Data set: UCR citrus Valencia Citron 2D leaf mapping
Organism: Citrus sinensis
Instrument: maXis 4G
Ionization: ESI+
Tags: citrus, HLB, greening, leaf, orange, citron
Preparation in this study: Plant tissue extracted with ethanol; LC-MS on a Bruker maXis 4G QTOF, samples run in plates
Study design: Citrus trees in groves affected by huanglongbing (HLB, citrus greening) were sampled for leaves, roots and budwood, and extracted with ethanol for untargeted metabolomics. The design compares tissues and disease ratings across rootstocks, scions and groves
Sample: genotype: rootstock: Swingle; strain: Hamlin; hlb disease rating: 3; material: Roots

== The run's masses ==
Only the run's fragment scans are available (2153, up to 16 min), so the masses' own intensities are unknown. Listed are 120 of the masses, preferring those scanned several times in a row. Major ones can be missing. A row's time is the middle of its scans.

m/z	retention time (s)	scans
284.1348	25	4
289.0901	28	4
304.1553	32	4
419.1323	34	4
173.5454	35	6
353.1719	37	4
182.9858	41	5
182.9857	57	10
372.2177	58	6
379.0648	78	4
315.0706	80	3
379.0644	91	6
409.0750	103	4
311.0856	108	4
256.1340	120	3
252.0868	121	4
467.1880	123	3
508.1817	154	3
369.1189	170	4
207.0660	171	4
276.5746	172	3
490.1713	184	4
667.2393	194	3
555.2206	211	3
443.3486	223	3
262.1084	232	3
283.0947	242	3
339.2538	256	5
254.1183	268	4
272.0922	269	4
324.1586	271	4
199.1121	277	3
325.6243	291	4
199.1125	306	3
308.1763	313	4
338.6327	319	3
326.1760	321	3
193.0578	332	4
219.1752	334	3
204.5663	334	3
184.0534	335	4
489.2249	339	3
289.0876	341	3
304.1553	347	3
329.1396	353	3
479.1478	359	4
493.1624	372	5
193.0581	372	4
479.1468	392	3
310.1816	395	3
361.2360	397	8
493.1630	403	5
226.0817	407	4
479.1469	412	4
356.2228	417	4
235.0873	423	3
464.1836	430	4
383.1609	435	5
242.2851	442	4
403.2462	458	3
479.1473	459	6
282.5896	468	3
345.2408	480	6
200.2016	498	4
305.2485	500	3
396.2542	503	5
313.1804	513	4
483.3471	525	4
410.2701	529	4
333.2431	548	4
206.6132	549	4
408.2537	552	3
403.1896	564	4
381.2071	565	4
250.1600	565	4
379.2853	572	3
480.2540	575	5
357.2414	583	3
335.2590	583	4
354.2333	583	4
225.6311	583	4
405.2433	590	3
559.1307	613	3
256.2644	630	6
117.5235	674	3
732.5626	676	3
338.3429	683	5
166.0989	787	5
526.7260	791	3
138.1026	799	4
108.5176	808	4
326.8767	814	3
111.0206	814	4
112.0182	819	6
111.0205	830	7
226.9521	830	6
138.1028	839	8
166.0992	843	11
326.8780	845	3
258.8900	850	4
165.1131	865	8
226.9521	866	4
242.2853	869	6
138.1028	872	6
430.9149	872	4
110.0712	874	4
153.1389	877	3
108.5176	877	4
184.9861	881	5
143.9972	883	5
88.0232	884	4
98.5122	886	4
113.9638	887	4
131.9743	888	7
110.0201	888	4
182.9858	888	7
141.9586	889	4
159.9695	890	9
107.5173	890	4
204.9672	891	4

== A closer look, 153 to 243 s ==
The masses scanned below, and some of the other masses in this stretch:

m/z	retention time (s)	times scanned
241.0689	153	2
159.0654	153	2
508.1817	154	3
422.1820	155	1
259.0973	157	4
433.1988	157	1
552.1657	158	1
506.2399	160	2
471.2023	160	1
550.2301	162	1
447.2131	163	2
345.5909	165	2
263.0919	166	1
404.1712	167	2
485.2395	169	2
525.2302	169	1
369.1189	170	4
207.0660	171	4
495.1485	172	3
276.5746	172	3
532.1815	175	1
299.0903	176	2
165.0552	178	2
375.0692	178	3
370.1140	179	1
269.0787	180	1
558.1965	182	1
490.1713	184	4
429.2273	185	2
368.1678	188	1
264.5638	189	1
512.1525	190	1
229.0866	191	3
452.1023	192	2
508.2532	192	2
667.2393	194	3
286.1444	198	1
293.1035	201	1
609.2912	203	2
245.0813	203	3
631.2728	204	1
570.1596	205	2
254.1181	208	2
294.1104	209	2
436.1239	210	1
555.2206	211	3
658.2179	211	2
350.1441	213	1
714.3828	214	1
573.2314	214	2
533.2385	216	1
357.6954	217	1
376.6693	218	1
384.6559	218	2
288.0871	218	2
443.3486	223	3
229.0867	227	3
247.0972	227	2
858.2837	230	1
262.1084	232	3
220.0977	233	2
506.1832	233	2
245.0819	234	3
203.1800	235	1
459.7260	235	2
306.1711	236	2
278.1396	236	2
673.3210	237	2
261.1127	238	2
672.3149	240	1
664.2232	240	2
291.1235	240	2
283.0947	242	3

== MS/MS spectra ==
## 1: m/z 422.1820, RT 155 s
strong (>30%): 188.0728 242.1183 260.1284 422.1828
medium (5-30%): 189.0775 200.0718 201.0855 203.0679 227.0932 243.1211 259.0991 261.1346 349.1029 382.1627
Likely formula C21H27NO8 ([M+H]+, ion C21H28NO8+). Likely class: Quinolines and derivatives.

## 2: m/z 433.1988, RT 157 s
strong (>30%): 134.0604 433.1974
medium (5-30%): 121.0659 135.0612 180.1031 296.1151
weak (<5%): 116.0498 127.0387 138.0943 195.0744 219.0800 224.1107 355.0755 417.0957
Likely formula C22H28N2O7 ([M+H]+, ion C22H29N2O7+). Likely class: Benzene and substituted derivatives.
Possible structures for C22H28N2O7 [M+H]+ (probability): CNc1ccccc1C(=O)OCC1OC(Oc2ccc(CCN)cc2)C(O)C(O)C1O (in silico) 19% | something else 81%

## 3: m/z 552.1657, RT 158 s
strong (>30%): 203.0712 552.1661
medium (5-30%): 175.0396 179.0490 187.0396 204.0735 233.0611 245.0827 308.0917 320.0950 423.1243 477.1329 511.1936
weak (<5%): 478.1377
Likely formula C24H29N3O10S ([M+H]+, ion C24H30N3O10S+). Likely class: Carboxylic acids and derivatives.
Possible structures for C24H29N3O10S [M+H]+ (probability): CC1(C)Oc2ccc3ccc(=O)oc3c2C(SCC(NC(=O)CCC(N)C(=O)O)C(=O)NCC(=O)O)C1O (in silico) 16% | something else 84%

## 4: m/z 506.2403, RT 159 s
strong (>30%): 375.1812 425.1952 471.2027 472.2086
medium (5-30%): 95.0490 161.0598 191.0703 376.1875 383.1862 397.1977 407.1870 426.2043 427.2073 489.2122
Likely formula C26H32O9 ([M+NH4]+, ion C26H36NO9+).
Possible structures for C26H32O9 [M+NH4]+ (probability): Limonoate A-ring-lactone, CC1(C)OC2CC(=O)OCC23C1CC(=O)C1(C)C3CCC(C)(C(O)c2ccoc2)C12OC2C(=O)O 7% | CC1(C)OC(=O)CC(O)C2(C)C1CC(=O)C1(C)C2C(O)CC2(C)C(c3ccoc3)OC(=O)C3OC321 4% | something else 89%

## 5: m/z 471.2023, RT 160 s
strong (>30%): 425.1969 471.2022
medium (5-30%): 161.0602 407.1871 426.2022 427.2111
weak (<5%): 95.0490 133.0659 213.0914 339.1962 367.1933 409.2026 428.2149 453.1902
Elutes with scan 4, and together they fit one molecule, C26H32O9, as [M+NH4]+ there and [M+H-H2O]+ here. The ion is then C26H31O8+.

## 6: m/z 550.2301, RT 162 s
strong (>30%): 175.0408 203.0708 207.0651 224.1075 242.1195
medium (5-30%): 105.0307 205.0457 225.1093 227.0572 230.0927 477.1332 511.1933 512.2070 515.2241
Ion formula probably C27H36NO11+.

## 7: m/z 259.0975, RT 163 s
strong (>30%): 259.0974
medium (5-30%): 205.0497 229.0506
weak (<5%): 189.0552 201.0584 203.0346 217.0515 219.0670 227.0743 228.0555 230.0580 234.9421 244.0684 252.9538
The ion is C15H15O4+.
Possible structures for C15H14O4 [M+H]+ (probability): Alloxanthoxyletin, COc1cc2oc(=O)ccc2c2c1C=CC(C)(C)O2 4% | 5-Methoxyseselin, COc1cc2c(c3oc(=O)ccc13)C=CC(C)(C)O2 4% | 4-methoxy-8,8-dimethylpyrano[2,3-f]chromen-2-one, COc1cc(=O)oc2c3c(ccc12)OC(C)(C)C=C3 4% | something else 88%

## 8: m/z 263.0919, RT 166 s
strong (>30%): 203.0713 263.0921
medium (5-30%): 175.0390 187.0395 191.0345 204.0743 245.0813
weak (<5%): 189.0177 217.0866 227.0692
The ion is C14H15O5+. Likely class: Coumarins and derivatives.

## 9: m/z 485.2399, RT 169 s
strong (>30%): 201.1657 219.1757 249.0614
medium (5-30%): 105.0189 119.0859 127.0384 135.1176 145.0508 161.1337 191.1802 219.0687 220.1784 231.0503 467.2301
The ion is C24H37O10+. Likely class: Prenol lipids.

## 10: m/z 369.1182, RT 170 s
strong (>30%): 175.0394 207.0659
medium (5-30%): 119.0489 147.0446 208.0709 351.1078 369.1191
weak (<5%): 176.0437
The ion is C17H21O9+. Likely class: Cinnamic acids and derivatives.

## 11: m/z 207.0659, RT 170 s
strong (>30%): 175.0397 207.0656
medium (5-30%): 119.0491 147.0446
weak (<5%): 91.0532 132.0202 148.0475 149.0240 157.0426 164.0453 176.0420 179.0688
The ion is C11H11O4+. Likely class: Cinnamic acids and derivatives.

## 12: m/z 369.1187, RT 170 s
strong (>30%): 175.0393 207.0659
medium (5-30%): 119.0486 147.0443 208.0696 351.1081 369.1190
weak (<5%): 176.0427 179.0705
The ion is C17H21O9+. Likely class: Cinnamic acids and derivatives.

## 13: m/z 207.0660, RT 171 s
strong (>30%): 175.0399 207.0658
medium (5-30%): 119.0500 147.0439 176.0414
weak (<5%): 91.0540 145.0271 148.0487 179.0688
The ion is C11H11O4+. Likely class: Cinnamic acids and derivatives.

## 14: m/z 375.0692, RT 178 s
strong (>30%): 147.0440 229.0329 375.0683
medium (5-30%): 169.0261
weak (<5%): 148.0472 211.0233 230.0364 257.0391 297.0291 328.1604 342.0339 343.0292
Likely formula C16H16O9 ([M+Na]+, ion C16H16NaO9+).
Possible structures for C16H16O9 [M+Na]+ (probability): COC(=O)C(CC(=O)O)C(OC(=O)C=Cc1ccc(O)cc1)C(=O)O (in silico) 10% | COC(=O)CC(C(=O)O)C(OC(=O)C=Cc1ccc(O)cc1)C(=O)O 9% | something else 81%

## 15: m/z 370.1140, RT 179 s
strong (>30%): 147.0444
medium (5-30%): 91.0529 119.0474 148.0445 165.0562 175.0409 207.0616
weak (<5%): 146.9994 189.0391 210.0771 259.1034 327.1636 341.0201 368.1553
Comes out with scan 14, and together they fit one molecule, C16H16O9, as [M+Na]+ there and [M+NH4]+ here. The ion is then C16H20NO9+.
Possible structures for C16H16O9 [M+NH4]+ (probability): COC(=O)CC(C(=O)O)C(OC(=O)C=Cc1ccc(O)cc1)C(=O)O 10% | COC(=O)C(CC(=O)O)C(OC(=O)C=Cc1ccc(O)cc1)C(=O)O (in silico) 3% | something else 87%

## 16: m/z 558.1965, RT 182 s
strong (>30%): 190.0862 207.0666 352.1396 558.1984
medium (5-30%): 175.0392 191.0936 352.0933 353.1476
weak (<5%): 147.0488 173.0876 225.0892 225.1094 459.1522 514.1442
Ion formula probably C28H32NO11+.

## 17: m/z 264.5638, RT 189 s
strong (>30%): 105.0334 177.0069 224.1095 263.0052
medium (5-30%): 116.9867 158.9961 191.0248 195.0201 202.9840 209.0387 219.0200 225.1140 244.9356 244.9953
No confident formula. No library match.

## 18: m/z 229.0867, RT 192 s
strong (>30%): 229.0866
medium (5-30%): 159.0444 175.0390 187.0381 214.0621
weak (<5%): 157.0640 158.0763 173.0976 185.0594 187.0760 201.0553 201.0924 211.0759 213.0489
Likely formula C14H12O3 ([M+H]+, ion C14H13O3+).
Possible structures for C14H12O3 [M+H]+ (probability): Seselin, CC1(C)C=Cc2c(ccc3ccc(=O)oc23)O1 18% | Xanthyletin, CC1(C)C=Cc2cc3ccc(=O)oc3cc2O1 11% | something else 71%

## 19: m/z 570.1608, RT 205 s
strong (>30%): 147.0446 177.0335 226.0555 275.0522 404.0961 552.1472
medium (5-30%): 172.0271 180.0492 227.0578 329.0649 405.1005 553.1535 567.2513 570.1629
Ion C25H23ClF2N9O3+; neutral C25H22ClF2N9O3, RDBE 18; structure open.

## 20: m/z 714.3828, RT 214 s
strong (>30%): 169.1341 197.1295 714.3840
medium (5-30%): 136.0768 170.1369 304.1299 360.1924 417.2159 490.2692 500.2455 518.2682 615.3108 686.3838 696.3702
Likely formula C35H51N7O9 ([M+H]+, ion C35H52N7O9+). Likely class: Carboxylic acids and derivatives.
Possible structures for C35H51N7O9 [M+H]+ (probability): CC(C)C1NC(=O)C2CCCN2C(=O)C(C(C)C)NC(=O)C2CCCN2C(=O)C(C(C)O)NC(=O)CNC(=O)C(Cc2ccc(O)cc2)NC1=O (in silico) 21% | something else 79%

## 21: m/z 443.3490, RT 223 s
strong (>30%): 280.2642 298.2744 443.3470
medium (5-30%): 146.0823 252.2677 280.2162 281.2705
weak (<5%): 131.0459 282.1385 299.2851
Likely formula C24H46N2O5 ([M+H]+, ion C24H47N2O5+). Likely class: Organooxygen compounds.
Possible structures for C24H46N2O5 [M+H]+ (probability): CCC1CCCC(C)CCC(OC2OC(C)C(O)C(N)C2O)C(CC)CCCNC1=O 46% | CCC1CCCC(CC)C(=O)NCCCC(C)C(OC2OC(C)C(O)C(N)C2O)CC1 13% | CCC1CCCC(C)C(=O)NCCCC(CC)C(OC2OC(C)C(O)C(N)C2O)CC1 6% | something else 35%

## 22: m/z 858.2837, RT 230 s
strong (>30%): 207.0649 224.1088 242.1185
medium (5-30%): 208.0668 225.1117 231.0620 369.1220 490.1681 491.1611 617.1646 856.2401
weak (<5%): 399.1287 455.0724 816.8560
Ion formula probably C41H48NO19+.

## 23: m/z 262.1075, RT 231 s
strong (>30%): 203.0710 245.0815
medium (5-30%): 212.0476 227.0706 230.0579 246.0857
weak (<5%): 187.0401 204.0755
The ion is C14H16NO4+.

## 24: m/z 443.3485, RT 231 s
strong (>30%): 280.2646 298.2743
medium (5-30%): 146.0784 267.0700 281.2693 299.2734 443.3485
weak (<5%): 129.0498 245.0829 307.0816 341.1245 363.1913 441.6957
Candidate ion formulas, none certain: C24H47N2O5+ 0.35. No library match.

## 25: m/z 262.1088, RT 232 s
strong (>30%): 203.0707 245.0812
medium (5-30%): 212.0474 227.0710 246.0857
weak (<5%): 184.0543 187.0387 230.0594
The ion is C14H16NO4+.

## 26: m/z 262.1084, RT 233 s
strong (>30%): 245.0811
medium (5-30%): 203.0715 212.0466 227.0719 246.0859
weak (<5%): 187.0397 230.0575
The ion is C14H16NO4+.

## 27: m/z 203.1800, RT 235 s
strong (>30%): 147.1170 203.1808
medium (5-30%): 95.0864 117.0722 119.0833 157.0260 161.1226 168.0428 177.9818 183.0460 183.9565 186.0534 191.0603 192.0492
Neutral losses: C4H8 to 147.1170. The ion is C15H23+.

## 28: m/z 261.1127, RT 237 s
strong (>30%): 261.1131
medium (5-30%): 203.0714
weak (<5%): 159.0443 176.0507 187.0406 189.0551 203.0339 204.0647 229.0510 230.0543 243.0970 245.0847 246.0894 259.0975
Likely formula C15H16O4 ([M+H]+, ion C15H17O4+).

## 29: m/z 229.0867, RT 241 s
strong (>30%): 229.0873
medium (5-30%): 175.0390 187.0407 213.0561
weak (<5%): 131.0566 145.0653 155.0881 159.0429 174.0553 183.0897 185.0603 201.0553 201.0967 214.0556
The ion is C14H13O3+. Likely class: Coumarins and derivatives.
Possible structures (probability): Marmesin, CC(C)(O)C1Cc2cc3ccc(=O)oc3cc2O1 as [M+H-H2O]+ 11% | angenomalin, C=C(C)C1Cc2c(ccc3ccc(=O)oc23)O1 as [M+H]+ 5% | something else 84%

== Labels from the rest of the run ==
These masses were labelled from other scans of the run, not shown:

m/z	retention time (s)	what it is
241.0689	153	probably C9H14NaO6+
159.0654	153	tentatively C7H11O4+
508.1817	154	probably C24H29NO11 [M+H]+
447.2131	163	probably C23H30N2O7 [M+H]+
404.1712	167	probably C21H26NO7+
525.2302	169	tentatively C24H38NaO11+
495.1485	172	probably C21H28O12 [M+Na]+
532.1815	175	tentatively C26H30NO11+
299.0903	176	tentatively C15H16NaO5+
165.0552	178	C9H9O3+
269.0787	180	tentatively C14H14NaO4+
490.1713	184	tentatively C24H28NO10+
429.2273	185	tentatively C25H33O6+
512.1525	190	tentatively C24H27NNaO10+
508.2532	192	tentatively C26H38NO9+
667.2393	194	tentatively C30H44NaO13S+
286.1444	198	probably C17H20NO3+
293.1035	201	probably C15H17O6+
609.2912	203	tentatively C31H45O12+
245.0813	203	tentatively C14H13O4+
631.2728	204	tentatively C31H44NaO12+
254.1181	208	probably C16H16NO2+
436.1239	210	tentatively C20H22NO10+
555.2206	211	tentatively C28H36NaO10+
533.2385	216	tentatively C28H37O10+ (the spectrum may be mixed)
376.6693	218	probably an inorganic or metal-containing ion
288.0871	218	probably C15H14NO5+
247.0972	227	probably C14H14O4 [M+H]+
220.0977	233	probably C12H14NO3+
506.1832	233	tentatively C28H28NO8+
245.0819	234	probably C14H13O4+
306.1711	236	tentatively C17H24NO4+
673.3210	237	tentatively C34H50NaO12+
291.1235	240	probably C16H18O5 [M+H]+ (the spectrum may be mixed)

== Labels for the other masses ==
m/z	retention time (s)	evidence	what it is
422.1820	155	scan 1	probably C21H27NO8 [M+H]+
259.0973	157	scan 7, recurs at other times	C15H15O4+ (perhaps background, or a peak's tail)
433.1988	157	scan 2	probably C22H28N2O7 [M+H]+
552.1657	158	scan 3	probably C24H29N3O10S [M+H]+
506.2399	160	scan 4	probably C26H32O9 [M+NH4]+
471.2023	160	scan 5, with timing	probably [M+H-H2O]+ of the molecule that gives 506.2399 (C26H32O9)
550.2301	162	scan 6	tentatively C27H36NO11+
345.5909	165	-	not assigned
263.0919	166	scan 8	C14H15O5+
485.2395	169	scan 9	C24H37O10+
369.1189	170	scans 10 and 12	C17H21O9+
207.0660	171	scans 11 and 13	C11H11O4+
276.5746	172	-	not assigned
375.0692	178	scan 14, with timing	probably [M+Na]+ of the molecule that gives 370.1140 (C16H16O9)
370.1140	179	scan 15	probably C16H16O9 [M+NH4]+
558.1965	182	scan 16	tentatively C28H32NO11+
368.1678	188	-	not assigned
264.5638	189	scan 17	not assigned
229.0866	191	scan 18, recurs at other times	probably C14H12O3 [M+H]+ (perhaps background, or a peak's tail)
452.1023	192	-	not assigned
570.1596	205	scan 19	C25H23ClF2N9O3+
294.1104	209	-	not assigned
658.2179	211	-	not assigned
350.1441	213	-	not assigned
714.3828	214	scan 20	probably C35H51N7O9 [M+H]+
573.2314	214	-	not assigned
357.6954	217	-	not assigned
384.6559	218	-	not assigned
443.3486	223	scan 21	probably C24H46N2O5 [M+H]+
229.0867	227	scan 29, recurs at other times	C14H13O3+ (perhaps background, or a peak's tail)
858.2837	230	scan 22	tentatively C41H48NO19+
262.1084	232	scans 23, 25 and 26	C14H16NO4+
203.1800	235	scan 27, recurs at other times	probably C15H23+ (perhaps background, or a peak's tail)
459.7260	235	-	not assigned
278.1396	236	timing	probably [M+NH4]+ of the molecule that gives 261.1127 (C15H16O4)
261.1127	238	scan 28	probably C15H16O4 [M+H]+
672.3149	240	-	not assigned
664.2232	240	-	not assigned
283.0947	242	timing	probably [M+Na]+ of the molecule that gives 261.1127 (C15H16O4)

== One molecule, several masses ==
- At 160 s, 2 masses probably come from one molecule, C26H32O9: 506.2399 [M+NH4]+ and 471.2023 [M+H-H2O]+.
- At 179 s, 2 masses probably come from one molecule, C16H16O9: 370.1140 [M+NH4]+ and 375.0692 [M+Na]+.
- At 238 s, 3 masses probably come from one molecule, C15H16O4: 261.1127 [M+H]+, 283.0947 [M+Na]+ and 278.1396 [M+NH4]+.